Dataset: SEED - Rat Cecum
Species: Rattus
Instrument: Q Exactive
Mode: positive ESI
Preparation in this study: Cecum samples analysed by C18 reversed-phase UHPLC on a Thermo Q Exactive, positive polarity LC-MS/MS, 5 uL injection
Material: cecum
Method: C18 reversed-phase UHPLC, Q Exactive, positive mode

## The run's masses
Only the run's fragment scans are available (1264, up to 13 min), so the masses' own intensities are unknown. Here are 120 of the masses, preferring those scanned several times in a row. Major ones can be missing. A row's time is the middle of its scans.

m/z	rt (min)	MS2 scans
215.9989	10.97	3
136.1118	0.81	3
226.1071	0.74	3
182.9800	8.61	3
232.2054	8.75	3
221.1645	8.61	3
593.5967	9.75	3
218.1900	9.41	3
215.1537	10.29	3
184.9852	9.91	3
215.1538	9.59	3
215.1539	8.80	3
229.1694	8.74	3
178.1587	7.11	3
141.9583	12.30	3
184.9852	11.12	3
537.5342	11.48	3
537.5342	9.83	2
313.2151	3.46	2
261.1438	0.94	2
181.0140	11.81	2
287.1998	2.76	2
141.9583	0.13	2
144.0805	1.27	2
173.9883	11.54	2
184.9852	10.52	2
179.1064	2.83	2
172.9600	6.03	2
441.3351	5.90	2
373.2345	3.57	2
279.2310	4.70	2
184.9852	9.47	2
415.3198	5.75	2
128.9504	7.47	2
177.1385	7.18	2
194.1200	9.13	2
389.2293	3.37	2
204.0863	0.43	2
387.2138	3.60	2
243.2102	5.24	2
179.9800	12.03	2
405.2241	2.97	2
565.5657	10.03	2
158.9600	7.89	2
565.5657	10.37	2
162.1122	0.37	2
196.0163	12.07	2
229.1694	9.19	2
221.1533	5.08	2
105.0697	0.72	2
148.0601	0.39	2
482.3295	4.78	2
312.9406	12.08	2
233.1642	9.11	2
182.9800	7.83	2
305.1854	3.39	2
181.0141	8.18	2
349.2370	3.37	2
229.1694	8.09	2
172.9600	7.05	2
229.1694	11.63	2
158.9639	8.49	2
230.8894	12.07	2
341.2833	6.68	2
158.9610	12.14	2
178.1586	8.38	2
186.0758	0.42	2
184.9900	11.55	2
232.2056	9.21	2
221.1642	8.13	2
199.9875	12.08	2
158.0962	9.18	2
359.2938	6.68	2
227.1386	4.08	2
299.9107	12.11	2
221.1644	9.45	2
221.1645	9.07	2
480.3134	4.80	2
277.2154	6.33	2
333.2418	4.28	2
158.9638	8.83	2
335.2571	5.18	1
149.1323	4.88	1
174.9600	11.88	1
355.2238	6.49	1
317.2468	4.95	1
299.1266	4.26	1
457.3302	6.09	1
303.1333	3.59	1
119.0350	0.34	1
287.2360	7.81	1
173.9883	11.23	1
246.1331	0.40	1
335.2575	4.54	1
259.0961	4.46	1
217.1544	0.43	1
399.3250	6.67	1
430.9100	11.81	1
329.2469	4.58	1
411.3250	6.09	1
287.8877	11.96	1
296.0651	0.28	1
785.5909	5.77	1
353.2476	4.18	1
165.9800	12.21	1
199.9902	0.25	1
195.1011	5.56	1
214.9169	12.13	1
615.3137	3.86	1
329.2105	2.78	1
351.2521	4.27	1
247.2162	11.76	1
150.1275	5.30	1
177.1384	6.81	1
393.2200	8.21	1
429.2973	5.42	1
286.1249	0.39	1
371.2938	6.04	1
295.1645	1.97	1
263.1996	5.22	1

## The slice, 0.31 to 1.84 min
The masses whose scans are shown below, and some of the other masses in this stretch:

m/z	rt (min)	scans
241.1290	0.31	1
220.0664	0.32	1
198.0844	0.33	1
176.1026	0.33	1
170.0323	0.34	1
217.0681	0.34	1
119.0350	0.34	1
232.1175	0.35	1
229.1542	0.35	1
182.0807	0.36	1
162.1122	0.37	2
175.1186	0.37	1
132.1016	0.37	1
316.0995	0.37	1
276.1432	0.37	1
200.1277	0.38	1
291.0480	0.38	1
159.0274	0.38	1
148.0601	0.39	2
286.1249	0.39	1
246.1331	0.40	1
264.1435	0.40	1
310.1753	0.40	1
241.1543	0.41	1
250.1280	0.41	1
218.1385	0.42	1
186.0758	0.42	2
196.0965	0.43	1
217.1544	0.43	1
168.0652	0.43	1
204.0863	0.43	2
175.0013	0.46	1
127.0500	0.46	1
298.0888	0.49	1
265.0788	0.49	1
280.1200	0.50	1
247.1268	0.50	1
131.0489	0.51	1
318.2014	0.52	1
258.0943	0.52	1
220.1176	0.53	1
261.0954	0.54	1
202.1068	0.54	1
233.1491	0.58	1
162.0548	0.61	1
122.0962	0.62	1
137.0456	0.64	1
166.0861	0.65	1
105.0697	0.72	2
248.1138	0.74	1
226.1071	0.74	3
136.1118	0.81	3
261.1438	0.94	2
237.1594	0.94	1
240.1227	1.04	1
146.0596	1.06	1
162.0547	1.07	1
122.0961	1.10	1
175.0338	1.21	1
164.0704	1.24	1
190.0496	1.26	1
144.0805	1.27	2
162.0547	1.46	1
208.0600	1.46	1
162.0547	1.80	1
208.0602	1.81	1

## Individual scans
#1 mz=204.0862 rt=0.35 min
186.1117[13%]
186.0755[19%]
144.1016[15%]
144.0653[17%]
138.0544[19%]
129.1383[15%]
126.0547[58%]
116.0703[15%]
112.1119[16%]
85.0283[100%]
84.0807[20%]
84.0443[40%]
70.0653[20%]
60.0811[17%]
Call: The ion is C8H14NO5+.
Peaks:
60.0811: C3H10N+
70.0653: C4H8N+
84.0443: C4H6NO+
84.0807: C5H10N+
85.0283: C4H5O2+
116.0703: C5H10NO2+
126.0547: C6H8NO2+
138.0544: C7H8NO2+
144.0653: C6H10NO3+
186.0755: C8H12NO4+

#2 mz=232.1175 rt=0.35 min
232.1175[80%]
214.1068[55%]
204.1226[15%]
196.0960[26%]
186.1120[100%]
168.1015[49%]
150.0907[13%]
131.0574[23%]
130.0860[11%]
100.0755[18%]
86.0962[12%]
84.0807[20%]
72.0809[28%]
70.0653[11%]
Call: The ion is C10H18NO5+. Likely class: Carboxylic acids and derivatives.
Peaks:
70.0653: C4H8N+
72.0809: C4H10N+
84.0807: C5H10N+
86.0962: C5H12N+
100.0755: C5H10NO+
130.0860: C6H12NO2+
150.0907: C9H12NO+
168.1015: C9H14NO2+
186.1120: C9H16NO3+
196.0960: C10H14NO3+
204.1226: C9H18NO4+
214.1068: C10H16NO4+
232.1175: precursor

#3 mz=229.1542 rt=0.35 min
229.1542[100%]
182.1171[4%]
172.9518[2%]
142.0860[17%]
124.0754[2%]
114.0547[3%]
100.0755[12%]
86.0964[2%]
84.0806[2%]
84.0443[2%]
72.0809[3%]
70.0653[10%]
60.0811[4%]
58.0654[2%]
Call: The ion is C11H21N2O3+. Likely class: Carboxylic acids and derivatives.
Peaks:
58.0654: C3H8N+
60.0811: C3H10N+
70.0653: C4H8N+
72.0809: C4H10N+
84.0443: C4H6NO+
84.0806: C5H10N+
86.0964: C5H12N+
100.0755: C5H10NO+
114.0547: C5H8NO2+
124.0754: C7H10NO+
142.0860: C7H12NO2+
182.1171: C10H16NO2+
229.1542: precursor

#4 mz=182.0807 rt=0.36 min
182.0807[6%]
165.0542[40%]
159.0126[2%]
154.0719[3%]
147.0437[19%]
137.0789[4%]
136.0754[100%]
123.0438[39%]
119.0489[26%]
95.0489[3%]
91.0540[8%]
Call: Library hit: Tyrosine; C9H11NO3; [M+H]+; NC(Cc1ccc(O)cc1)C(=O)O. Belongs to Organic acids and derivatives > Carboxylic acids and derivatives.
Peaks:
91.0540: C7H7+
95.0489: C6H7O+
119.0489: C8H7O+
123.0438: C7H7O2+
136.0754: C8H10NO+
147.0437: C9H7O2+
165.0542: C9H9O3+
182.0807: precursor

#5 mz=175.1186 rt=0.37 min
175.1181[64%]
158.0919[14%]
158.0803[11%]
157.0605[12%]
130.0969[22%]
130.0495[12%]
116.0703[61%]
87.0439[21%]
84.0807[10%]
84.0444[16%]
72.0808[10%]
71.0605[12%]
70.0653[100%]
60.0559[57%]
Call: [M+H]+ of C6H14N4O2. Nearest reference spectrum Arginine, N=C(N)NCCCC(N)C(=O)O; the fit is partial, so an isomer is as likely. Compound class: Organic acids and derivatives / Carboxylic acids and derivatives.
Peaks:
70.0653: C4H8N+
72.0808: C4H10N+
116.0703: C5H10NO2+
130.0969: C5H12N3O+
158.0919: C6H12N3O2+
175.1181: precursor

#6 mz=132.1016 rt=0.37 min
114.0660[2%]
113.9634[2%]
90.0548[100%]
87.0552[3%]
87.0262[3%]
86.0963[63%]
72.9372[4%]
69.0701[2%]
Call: Likely formula C6H13NO2 ([M+H]+, ion C6H14NO2+). Likely class: Carboxylic acids and derivatives.
Peaks:
86.0963: C5H12N+
90.0548: C3H8NO2+
Structure candidates for C6H13NO2 [M+H]+, most likely first:
2-(propan-2-ylamino)propanoic acid, CC(C)NC(C)C(=O)O (5%)
Leucine, CC(C)CC(N)C(=O)O (5%)
not listed (90%)

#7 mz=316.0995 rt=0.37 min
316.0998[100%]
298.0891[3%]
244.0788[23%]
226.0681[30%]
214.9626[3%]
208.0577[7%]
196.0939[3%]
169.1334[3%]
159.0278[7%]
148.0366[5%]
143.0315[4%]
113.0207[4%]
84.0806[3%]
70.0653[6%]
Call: [M+Na]+ of C11H19NO8. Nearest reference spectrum N-Acetylmuramic Acid, CC(O)=NC1C(O)OC(CO)C(O)C1OC(C)C(=O)O; the fit is partial, so an isomer is as likely. (Organic oxygen compounds > Organooxygen compounds).
Peaks:
113.0207: C3H6NaO3+
143.0315: C4H8NaO4+
148.0366: C6H7NNaO2+
208.0577: C8H11NNaO4+
226.0681: C8H13NNaO5+
244.0788: C8H15NNaO6+
298.0891: C11H17NNaO7+
316.0998: precursor

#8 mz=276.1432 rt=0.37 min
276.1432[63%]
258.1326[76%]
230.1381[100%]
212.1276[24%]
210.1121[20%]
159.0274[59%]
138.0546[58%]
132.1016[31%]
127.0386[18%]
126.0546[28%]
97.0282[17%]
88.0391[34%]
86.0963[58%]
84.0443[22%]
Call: The ion is C12H22NO6+. Likely class: Carboxylic acids and derivatives.
Peaks:
84.0443: C4H6NO+
86.0963: C5H12N+
88.0391: C3H6NO2+
97.0282: C5H5O2+
126.0546: C6H8NO2+
127.0386: C6H7O3+
132.1016: C6H14NO2+
138.0546: C7H8NO2+
210.1121: C11H16NO3+
212.1276: C11H18NO3+
230.1381: C11H20NO4+
258.1326: C12H20NO5+
276.1432: precursor
Structure candidates for C12H23NO7 [M+H-H2O]+, most likely first:
CC(C)CC(NC(C=O)C(O)C(O)C(O)CO)C(=O)O (25%)
CC(C)CC(NCC(=O)C(O)C(O)C(O)CO)C(=O)O (6%)
not listed (69%)

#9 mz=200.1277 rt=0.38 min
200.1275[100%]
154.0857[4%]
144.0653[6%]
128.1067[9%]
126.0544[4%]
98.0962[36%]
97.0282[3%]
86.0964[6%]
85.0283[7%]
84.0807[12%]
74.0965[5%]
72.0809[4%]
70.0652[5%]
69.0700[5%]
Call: The ion is C10H18NO3+.
Peaks:
69.0700: C5H9+
70.0652: C4H8N+
72.0809: C4H10N+
74.0965: C4H12N+
84.0807: C5H10N+
85.0283: C4H5O2+
86.0964: C5H12N+
97.0282: C5H5O2+
98.0962: C6H12N+
126.0544: C6H8NO2+
128.1067: C7H14NO+
144.0653: C6H10NO3+
154.0857: C8H12NO2+
200.1275: precursor

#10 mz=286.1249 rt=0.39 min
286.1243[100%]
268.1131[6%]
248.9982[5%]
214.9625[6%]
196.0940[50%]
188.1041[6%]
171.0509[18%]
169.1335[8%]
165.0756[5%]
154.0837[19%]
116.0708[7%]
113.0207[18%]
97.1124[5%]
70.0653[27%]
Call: The ion is C11H21NNaO6+. Likely class: Carboxylic acids and derivatives.
Peaks:
70.0653: C4H8N+
113.0207: C3H6NaO3+
116.0708: C5H10NO2+
154.0837: C6H13NNaO2+
165.0756: C6H13O5+
196.0940: C8H15NNaO3+
286.1243: precursor

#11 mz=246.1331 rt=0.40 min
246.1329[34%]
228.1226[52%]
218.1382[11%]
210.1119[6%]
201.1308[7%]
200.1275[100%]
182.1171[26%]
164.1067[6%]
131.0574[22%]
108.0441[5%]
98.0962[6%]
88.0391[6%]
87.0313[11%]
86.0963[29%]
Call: The ion is C11H20NO5+. Likely class: Carboxylic acids and derivatives.
Peaks:
86.0963: C5H12N+
88.0391: C3H6NO2+
98.0962: C6H12N+
108.0441: C6H6NO+
164.1067: C10H14NO+
182.1171: C10H16NO2+
200.1275: C10H18NO3+
210.1119: C11H16NO3+
218.1382: C10H20NO4+
228.1226: C11H18NO4+
246.1329: precursor

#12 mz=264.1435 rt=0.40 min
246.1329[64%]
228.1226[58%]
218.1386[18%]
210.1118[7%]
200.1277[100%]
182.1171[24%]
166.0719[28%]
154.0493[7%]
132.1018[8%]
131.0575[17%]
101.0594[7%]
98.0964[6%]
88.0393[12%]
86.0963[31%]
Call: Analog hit: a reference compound | CC(C)CC(NC(C=O)C(O)C(O)C(O)CO)C(=O)O | [M+H]+ | delta -30.0106 | -CH2O. (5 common, 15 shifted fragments) Likely C11H21NO6, observed as [M+H]+. Treat the relationship as a lead only.
Peaks:
86.0963: C5H12N+
88.0393: C3H6NO2+
98.0964: C6H12N+
132.1018: C6H14NO2+
182.1171: C10H16NO2+
200.1277: C10H18NO3+
210.1118: C11H16NO3+
218.1386: C10H20NO4+
228.1226: C11H18NO4+
246.1329: C11H20NO5+

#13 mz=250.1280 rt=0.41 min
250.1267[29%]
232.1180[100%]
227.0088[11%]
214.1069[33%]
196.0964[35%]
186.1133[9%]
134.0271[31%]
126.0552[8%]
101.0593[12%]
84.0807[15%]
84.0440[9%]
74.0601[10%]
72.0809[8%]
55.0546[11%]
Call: Likely formula C10H19NO6 ([M+H]+, ion C10H20NO6+).
Peaks:
55.0546: C4H7+
72.0809: C4H10N+
74.0601: C3H8NO+
84.0440: C4H6NO+
84.0807: C5H10N+
101.0593: C5H9O2+
126.0552: C6H8NO2+
196.0964: C10H14NO3+
214.1069: C10H16NO4+
232.1180: C10H18NO5+
250.1267: precursor
Structure candidates for C10H19NO6 [M+H]+, most likely first:
CC(C)C(NCC(=O)C(O)C(O)CO)C(=O)O (7%)
CC(C)C(NCC1(O)OCC(O)C1O)C(=O)O (in silico) (7%)
not listed (86%)

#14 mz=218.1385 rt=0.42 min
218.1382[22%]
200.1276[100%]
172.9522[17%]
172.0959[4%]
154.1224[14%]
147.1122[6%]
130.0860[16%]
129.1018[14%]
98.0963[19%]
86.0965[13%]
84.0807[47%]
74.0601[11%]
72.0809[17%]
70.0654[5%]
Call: The ion is C10H20NO4+.
Peaks:
70.0654: C4H8N+
72.0809: C4H10N+
74.0601: C3H8NO+
84.0807: C5H10N+
86.0965: C5H12N+
98.0963: C6H12N+
130.0860: C6H12NO2+
154.1224: C9H16NO+
172.0959: C8H14NO3+
200.1276: C10H18NO3+
218.1382: precursor

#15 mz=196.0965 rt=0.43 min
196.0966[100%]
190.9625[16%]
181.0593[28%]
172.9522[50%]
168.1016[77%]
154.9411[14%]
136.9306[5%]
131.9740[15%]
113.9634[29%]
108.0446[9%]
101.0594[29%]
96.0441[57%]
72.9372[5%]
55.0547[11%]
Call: The ion is C10H14NO3+.
Peaks:
55.0547: C4H7+
96.0441: C5H6NO+
101.0594: C5H9O2+
108.0446: C6H6NO+
168.1016: C9H14NO2+
196.0966: precursor
Structure candidates for C10H13NO3 [M+H]+, most likely first:
5-(4-oxo-1-pyridinyl)pentanoic acid, O=C(O)CCCCn1ccc(=O)cc1 (10%)
not listed (90%)

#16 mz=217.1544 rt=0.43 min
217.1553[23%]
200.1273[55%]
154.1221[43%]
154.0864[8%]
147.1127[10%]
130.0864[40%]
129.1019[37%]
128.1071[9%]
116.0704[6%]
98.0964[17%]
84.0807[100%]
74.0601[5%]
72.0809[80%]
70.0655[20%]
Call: Likely formula C10H20N2O3 ([M+H]+, ion C10H21N2O3+). Likely class: Carboxylic acids and derivatives.
Peaks:
70.0655: C4H8N+
72.0809: C4H10N+
74.0601: C3H8NO+
84.0807: C5H10N+
98.0964: C6H12N+
116.0704: C5H10NO2+
128.1071: C7H14NO+
129.1019: C6H13N2O+
130.0864: C6H12NO2+
147.1127: C6H15N2O2+
154.0864: C8H12NO2+
154.1221: C9H16NO+
200.1273: C10H18NO3+
217.1553: precursor

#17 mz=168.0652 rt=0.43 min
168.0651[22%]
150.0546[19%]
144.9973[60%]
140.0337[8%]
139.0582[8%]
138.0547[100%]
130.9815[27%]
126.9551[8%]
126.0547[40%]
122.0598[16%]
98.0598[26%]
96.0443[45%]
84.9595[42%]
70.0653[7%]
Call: The ion is C8H10NO3+.
Peaks:
70.0653: C4H8N+
96.0443: C5H6NO+
98.0598: C5H8NO+
122.0598: C7H8NO+
126.0547: C6H8NO2+
138.0547: C7H8NO2+
140.0337: C6H6NO3+
150.0546: C8H8NO2+
168.0651: precursor

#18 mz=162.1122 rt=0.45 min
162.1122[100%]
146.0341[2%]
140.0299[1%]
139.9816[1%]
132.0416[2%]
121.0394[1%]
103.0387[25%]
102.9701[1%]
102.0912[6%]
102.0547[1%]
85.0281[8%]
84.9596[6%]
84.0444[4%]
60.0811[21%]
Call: The ion is C7H16NO3+.
Peaks:
60.0811: C3H10N+
84.0444: C4H6NO+
85.0281: C4H5O2+
102.0547: C4H8NO2+
102.0912: C5H12NO+
103.0387: C4H7O3+
162.1122: precursor

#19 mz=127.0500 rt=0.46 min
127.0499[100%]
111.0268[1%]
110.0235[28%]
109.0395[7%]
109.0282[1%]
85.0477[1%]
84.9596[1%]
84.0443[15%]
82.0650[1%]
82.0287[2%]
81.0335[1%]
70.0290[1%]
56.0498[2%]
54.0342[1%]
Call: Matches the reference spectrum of Thymine. Formula C5H6N2O2, ion [M+H]+, structure Cc1cnc(O)nc1O. (Diazines).
Peaks:
54.0342: C3H4N+
56.0498: C3H6N+
82.0287: C4H4NO+
84.0443: C4H6NO+
109.0395: C5H5N2O+
110.0235: C5H4NO2+
127.0499: precursor

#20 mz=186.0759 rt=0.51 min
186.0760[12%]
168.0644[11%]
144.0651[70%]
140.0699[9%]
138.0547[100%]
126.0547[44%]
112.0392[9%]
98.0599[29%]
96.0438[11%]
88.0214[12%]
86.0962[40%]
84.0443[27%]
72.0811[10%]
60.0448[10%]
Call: The ion is C8H12NO4+.
Peaks:
60.0448: C2H6NO+
72.0811: C4H10N+
84.0443: C4H6NO+
86.0962: C5H12N+
96.0438: C5H6NO+
98.0599: C5H8NO+
112.0392: C5H6NO2+
126.0547: C6H8NO2+
138.0547: C7H8NO2+
140.0699: C7H10NO2+
144.0651: C6H10NO3+
168.0644: C8H10NO3+
186.0760: precursor

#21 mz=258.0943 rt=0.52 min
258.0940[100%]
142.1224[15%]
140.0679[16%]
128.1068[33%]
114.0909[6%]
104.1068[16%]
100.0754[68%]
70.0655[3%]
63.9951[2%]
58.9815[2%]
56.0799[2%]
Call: The ion is C9H17NNaO6+. Another ion of the same compound would help confirm this.
Peaks:
70.0655: C4H8N+
100.0754: C5H10NO+
104.1068: C5H14NO+
114.0909: C6H12NO+
128.1068: C7H14NO+
140.0679: C5H11NNaO2+
258.0940: precursor

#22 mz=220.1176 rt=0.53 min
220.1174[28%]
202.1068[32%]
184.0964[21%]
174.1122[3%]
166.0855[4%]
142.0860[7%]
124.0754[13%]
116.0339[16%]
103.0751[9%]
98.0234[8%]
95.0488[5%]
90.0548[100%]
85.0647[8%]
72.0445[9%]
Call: [M+H]+, C9H17NO5, CC(C)(CO)C(O)C(=O)NCCC(=O)O, pantothenic acid [level 2]. (Organic oxygen compounds / Organooxygen compounds).
Peaks:
72.0445: C3H6NO+
85.0647: C5H9O+
90.0548: C3H8NO2+
95.0488: C6H7O+
98.0234: C4H4NO2+
103.0751: C5H11O2+ (piece *C(O)C(C)(C)CO)
116.0339: C4H6NO3+ (piece *C(=O)NCCC(=O)O)
124.0754: C7H10NO+
142.0860: C7H12NO2+
166.0855: C9H12NO2+
174.1122: C8H16NO3+
184.0964: C9H14NO3+
202.1068: C9H16NO4+
220.1174: precursor

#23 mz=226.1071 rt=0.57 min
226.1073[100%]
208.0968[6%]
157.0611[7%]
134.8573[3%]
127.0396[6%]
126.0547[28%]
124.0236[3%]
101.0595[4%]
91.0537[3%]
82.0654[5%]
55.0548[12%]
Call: The ion is C11H16NO4+.
Peaks:
55.0548: C4H7+
82.0654: C5H8N+
91.0537: C7H7+
101.0595: C5H9O2+
126.0547: C6H8NO2+
127.0396: C6H7O3+
208.0968: C11H14NO3+
226.1073: precursor

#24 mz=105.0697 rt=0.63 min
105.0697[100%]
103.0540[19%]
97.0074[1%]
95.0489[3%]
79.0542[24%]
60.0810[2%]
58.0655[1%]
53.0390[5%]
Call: The ion is C8H9+.
Peaks:
53.0390: C4H5+
79.0542: C6H7+
105.0697: precursor

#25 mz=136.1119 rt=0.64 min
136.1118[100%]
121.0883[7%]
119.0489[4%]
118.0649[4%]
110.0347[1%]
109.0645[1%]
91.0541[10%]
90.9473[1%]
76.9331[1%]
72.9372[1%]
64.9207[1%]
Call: The ion is C9H14N+.
Peaks:
91.0541: C7H7+
121.0883: C8H11N+•
136.1118: precursor

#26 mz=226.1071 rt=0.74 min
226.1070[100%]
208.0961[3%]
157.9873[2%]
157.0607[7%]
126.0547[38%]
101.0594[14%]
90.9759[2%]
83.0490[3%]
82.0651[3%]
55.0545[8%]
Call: Ion formula probably C11H16NO4+.
Peaks:
55.0545: C4H7+
82.0651: C5H8N+
83.0490: C5H7O+
101.0594: C5H9O2+
126.0547: C6H8NO2+
208.0961: C11H14NO3+
226.1070: precursor
Structure candidates for C11H15NO4 [M+H]+, most likely first:
5-(3-hydroxy-2-methyl-4-oxo-1-pyridinyl)pentanoic acid, Cc1c(O)c(=O)ccn1CCCCC(=O)O (35%)
not listed (65%)

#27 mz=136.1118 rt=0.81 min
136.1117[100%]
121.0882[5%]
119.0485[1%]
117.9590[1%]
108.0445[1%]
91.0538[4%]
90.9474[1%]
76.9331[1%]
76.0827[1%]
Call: The ion is C9H14N+.
Peaks:
91.0538: C7H7+
121.0882: C8H11N+•
136.1117: precursor

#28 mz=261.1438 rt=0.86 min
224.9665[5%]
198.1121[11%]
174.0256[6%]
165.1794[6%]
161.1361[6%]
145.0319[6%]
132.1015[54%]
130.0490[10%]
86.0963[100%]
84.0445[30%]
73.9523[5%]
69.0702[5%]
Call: [M+H]+ of gamma-Glutamylleucine (C11H20N2O5); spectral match. OC(=O)C(CC(C)C)N=C(O)CCC(N)C(=O)O Isomers are not excluded. Belongs to Organic acids and derivatives / Carboxylic acids and derivatives.
Peaks:
84.0445: C4H6NO+
86.0963: C5H12N+
130.0490: C5H8NO3+
132.1015: C6H14NO2+
198.1121: C10H16NO3+

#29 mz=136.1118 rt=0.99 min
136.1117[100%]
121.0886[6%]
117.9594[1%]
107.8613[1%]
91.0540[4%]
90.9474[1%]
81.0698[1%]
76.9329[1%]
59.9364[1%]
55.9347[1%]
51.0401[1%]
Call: The ion is C9H14N+.
Peaks:
81.0698: C6H9+
91.0540: C7H7+
121.0886: C8H11N+•
136.1117: precursor

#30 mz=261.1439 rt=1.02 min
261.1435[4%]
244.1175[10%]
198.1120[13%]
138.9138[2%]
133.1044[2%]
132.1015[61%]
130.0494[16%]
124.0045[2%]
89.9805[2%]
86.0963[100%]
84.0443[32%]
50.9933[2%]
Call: [M+H]+, C11H20N2O5, C(C(C)C)C(N=C(O)CCC(N)C(=O)O)C(=O)O, gamma-Glutamylleucine [level 2] A positional isomer or stereoisomer could give the same spectrum. Class: Organic acids and derivatives > Carboxylic acids and derivatives.
Peaks:
84.0443: C4H6NO+
86.0963: C5H12N+
130.0494: C5H8NO3+
132.1015: C6H14NO2+
198.1120: C10H16NO3+
244.1175: C11H18NO5+
261.1435: precursor

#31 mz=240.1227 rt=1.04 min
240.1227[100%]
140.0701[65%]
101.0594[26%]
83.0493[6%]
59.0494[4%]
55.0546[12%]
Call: The ion is C12H18NO4+.
Peaks:
55.0546: C4H7+
59.0494: C3H7O+
83.0493: C5H7O+
101.0594: C5H9O2+
140.0701: C7H10NO2+
240.1227: precursor

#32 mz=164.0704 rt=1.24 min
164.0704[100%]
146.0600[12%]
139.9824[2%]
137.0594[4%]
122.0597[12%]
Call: The ion is C9H10NO2+.
Peaks:
122.0597: C7H8NO+
137.0594: C8H9O2+
146.0600: C9H8NO+
164.0704: precursor
Structure candidates for C9H9NO2 [M+H]+, most likely first:
7-Hydroxy-3,4-dihydrocarbostyril, O=C1CCc2ccc(O)cc2N1 (11%)
not listed (89%)

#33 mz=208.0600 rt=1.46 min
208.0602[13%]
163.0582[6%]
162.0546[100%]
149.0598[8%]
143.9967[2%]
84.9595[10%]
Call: Likely formula C10H9NO4 ([M+H]+, ion C10H10NO4+).
Peaks:
149.0598: C9H9O2+
162.0546: C9H8NO2+
208.0602: precursor

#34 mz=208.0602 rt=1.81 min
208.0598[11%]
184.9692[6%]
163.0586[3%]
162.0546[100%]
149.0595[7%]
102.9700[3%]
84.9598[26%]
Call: Likely formula C10H9NO4 ([M+H]+, ion C10H10NO4+).
Peaks:
149.0595: C9H9O2+
162.0546: C9H8NO2+
208.0598: precursor

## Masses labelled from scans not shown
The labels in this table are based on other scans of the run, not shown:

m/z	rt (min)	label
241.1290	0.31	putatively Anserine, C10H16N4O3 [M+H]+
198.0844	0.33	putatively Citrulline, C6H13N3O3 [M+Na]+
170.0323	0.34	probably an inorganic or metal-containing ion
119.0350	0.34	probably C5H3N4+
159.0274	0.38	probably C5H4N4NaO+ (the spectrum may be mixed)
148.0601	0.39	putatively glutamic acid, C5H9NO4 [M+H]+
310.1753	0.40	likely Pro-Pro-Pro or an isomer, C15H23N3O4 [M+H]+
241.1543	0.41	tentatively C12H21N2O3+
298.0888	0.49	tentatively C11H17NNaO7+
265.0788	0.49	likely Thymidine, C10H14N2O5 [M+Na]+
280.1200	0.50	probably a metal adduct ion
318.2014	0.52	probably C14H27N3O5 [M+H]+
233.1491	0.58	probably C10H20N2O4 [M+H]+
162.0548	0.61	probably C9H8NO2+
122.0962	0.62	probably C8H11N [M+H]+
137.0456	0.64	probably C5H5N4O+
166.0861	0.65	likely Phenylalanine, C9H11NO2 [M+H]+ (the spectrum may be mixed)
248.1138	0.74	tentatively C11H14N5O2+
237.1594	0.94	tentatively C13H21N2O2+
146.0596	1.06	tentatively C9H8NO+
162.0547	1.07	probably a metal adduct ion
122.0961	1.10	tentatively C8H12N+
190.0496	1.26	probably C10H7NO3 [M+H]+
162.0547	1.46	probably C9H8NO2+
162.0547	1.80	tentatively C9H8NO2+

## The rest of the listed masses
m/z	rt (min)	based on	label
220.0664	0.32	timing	probably [M+2Na-H]+ of the molecule that gives 198.0844 (putatively Citrulline)
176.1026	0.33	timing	probably [M+H]+ of the molecule that gives 198.0844 (putatively Citrulline)
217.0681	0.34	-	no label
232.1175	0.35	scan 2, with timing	probably [M+H-H2O]+ of the molecule that gives 250.1280 (C10H19NO6)
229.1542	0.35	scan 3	C11H21N2O3+
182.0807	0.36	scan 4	putatively Tyrosine, C9H11NO3 [M+H]+
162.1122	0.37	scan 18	C7H16NO3+
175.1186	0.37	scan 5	tentatively Arginine or an isomer, C6H14N4O2 [M+H]+
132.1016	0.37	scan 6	probably C6H13NO2 [M+H]+
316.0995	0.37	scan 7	tentatively N-Acetylmuramic Acid or an isomer, C11H19NO8 [M+Na]+
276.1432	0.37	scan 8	C12H22NO6+
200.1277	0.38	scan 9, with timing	probably [M+H-NH3]+ of the molecule that gives 217.1544 (C10H20N2O3)
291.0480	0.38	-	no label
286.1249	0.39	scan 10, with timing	probably [M+Na]+ of the molecule that gives 264.1435 (C11H21NO6)
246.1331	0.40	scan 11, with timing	probably [M+H-H2O]+ of the molecule that gives 264.1435 (C11H21NO6)
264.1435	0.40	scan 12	probably C11H21NO6 [M+H]+
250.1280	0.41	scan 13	probably C10H19NO6 [M+H]+
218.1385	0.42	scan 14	C10H20NO4+
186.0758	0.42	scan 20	C8H12NO4+
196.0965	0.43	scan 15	C10H14NO3+
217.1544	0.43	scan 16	probably C10H20N2O3 [M+H]+
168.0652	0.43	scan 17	C8H10NO3+
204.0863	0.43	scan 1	C8H14NO5+
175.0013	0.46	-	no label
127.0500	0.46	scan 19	putatively Thymine, C5H6N2O2 [M+H]+
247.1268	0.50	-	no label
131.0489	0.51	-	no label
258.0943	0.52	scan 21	probably C9H17NNaO6+
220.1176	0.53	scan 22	putatively pantothenic acid, C9H17NO5 [M+H]+
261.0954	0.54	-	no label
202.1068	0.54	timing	probably [M+H-H2O]+ of the molecule that gives 220.1176 (putatively pantothenic acid)
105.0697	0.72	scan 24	C8H9+
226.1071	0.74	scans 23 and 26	C11H16NO4+
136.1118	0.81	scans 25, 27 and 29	C9H14N+
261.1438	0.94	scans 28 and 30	putatively gamma-Glutamylleucine or an isomer, C11H20N2O5 [M+H]+
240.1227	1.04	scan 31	C12H18NO4+
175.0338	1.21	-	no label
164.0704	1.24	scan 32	C9H10NO2+
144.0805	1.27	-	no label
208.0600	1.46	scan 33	probably C10H9NO4 [M+H]+
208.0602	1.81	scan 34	probably C10H9NO4 [M+H]+

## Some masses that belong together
- At 0.33 min, 3 masses probably come from one molecule, putatively Citrulline (C6H13N3O3): 198.0844 [M+Na]+, 176.1026 [M+H]+ and 220.0664 [M+2Na-H]+.
- At 0.40 min, 3 masses probably come from one molecule, C11H21NO6: 264.1435 [M+H]+, 286.1249 [M+Na]+ and 246.1331 [M+H-H2O]+.
- At 0.41 min, 2 masses probably come from one molecule, C10H19NO6: 250.1280 [M+H]+ and 232.1175 [M+H-H2O]+.
- At 0.43 min, 2 masses probably come from one molecule, C10H20N2O3: 217.1544 [M+H]+ and 200.1277 [M+H-NH3]+.
- At 0.53 min, 2 masses probably come from one molecule, putatively pantothenic acid (C9H17NO5): 220.1176 [M+H]+ and 202.1068 [M+H-H2O]+.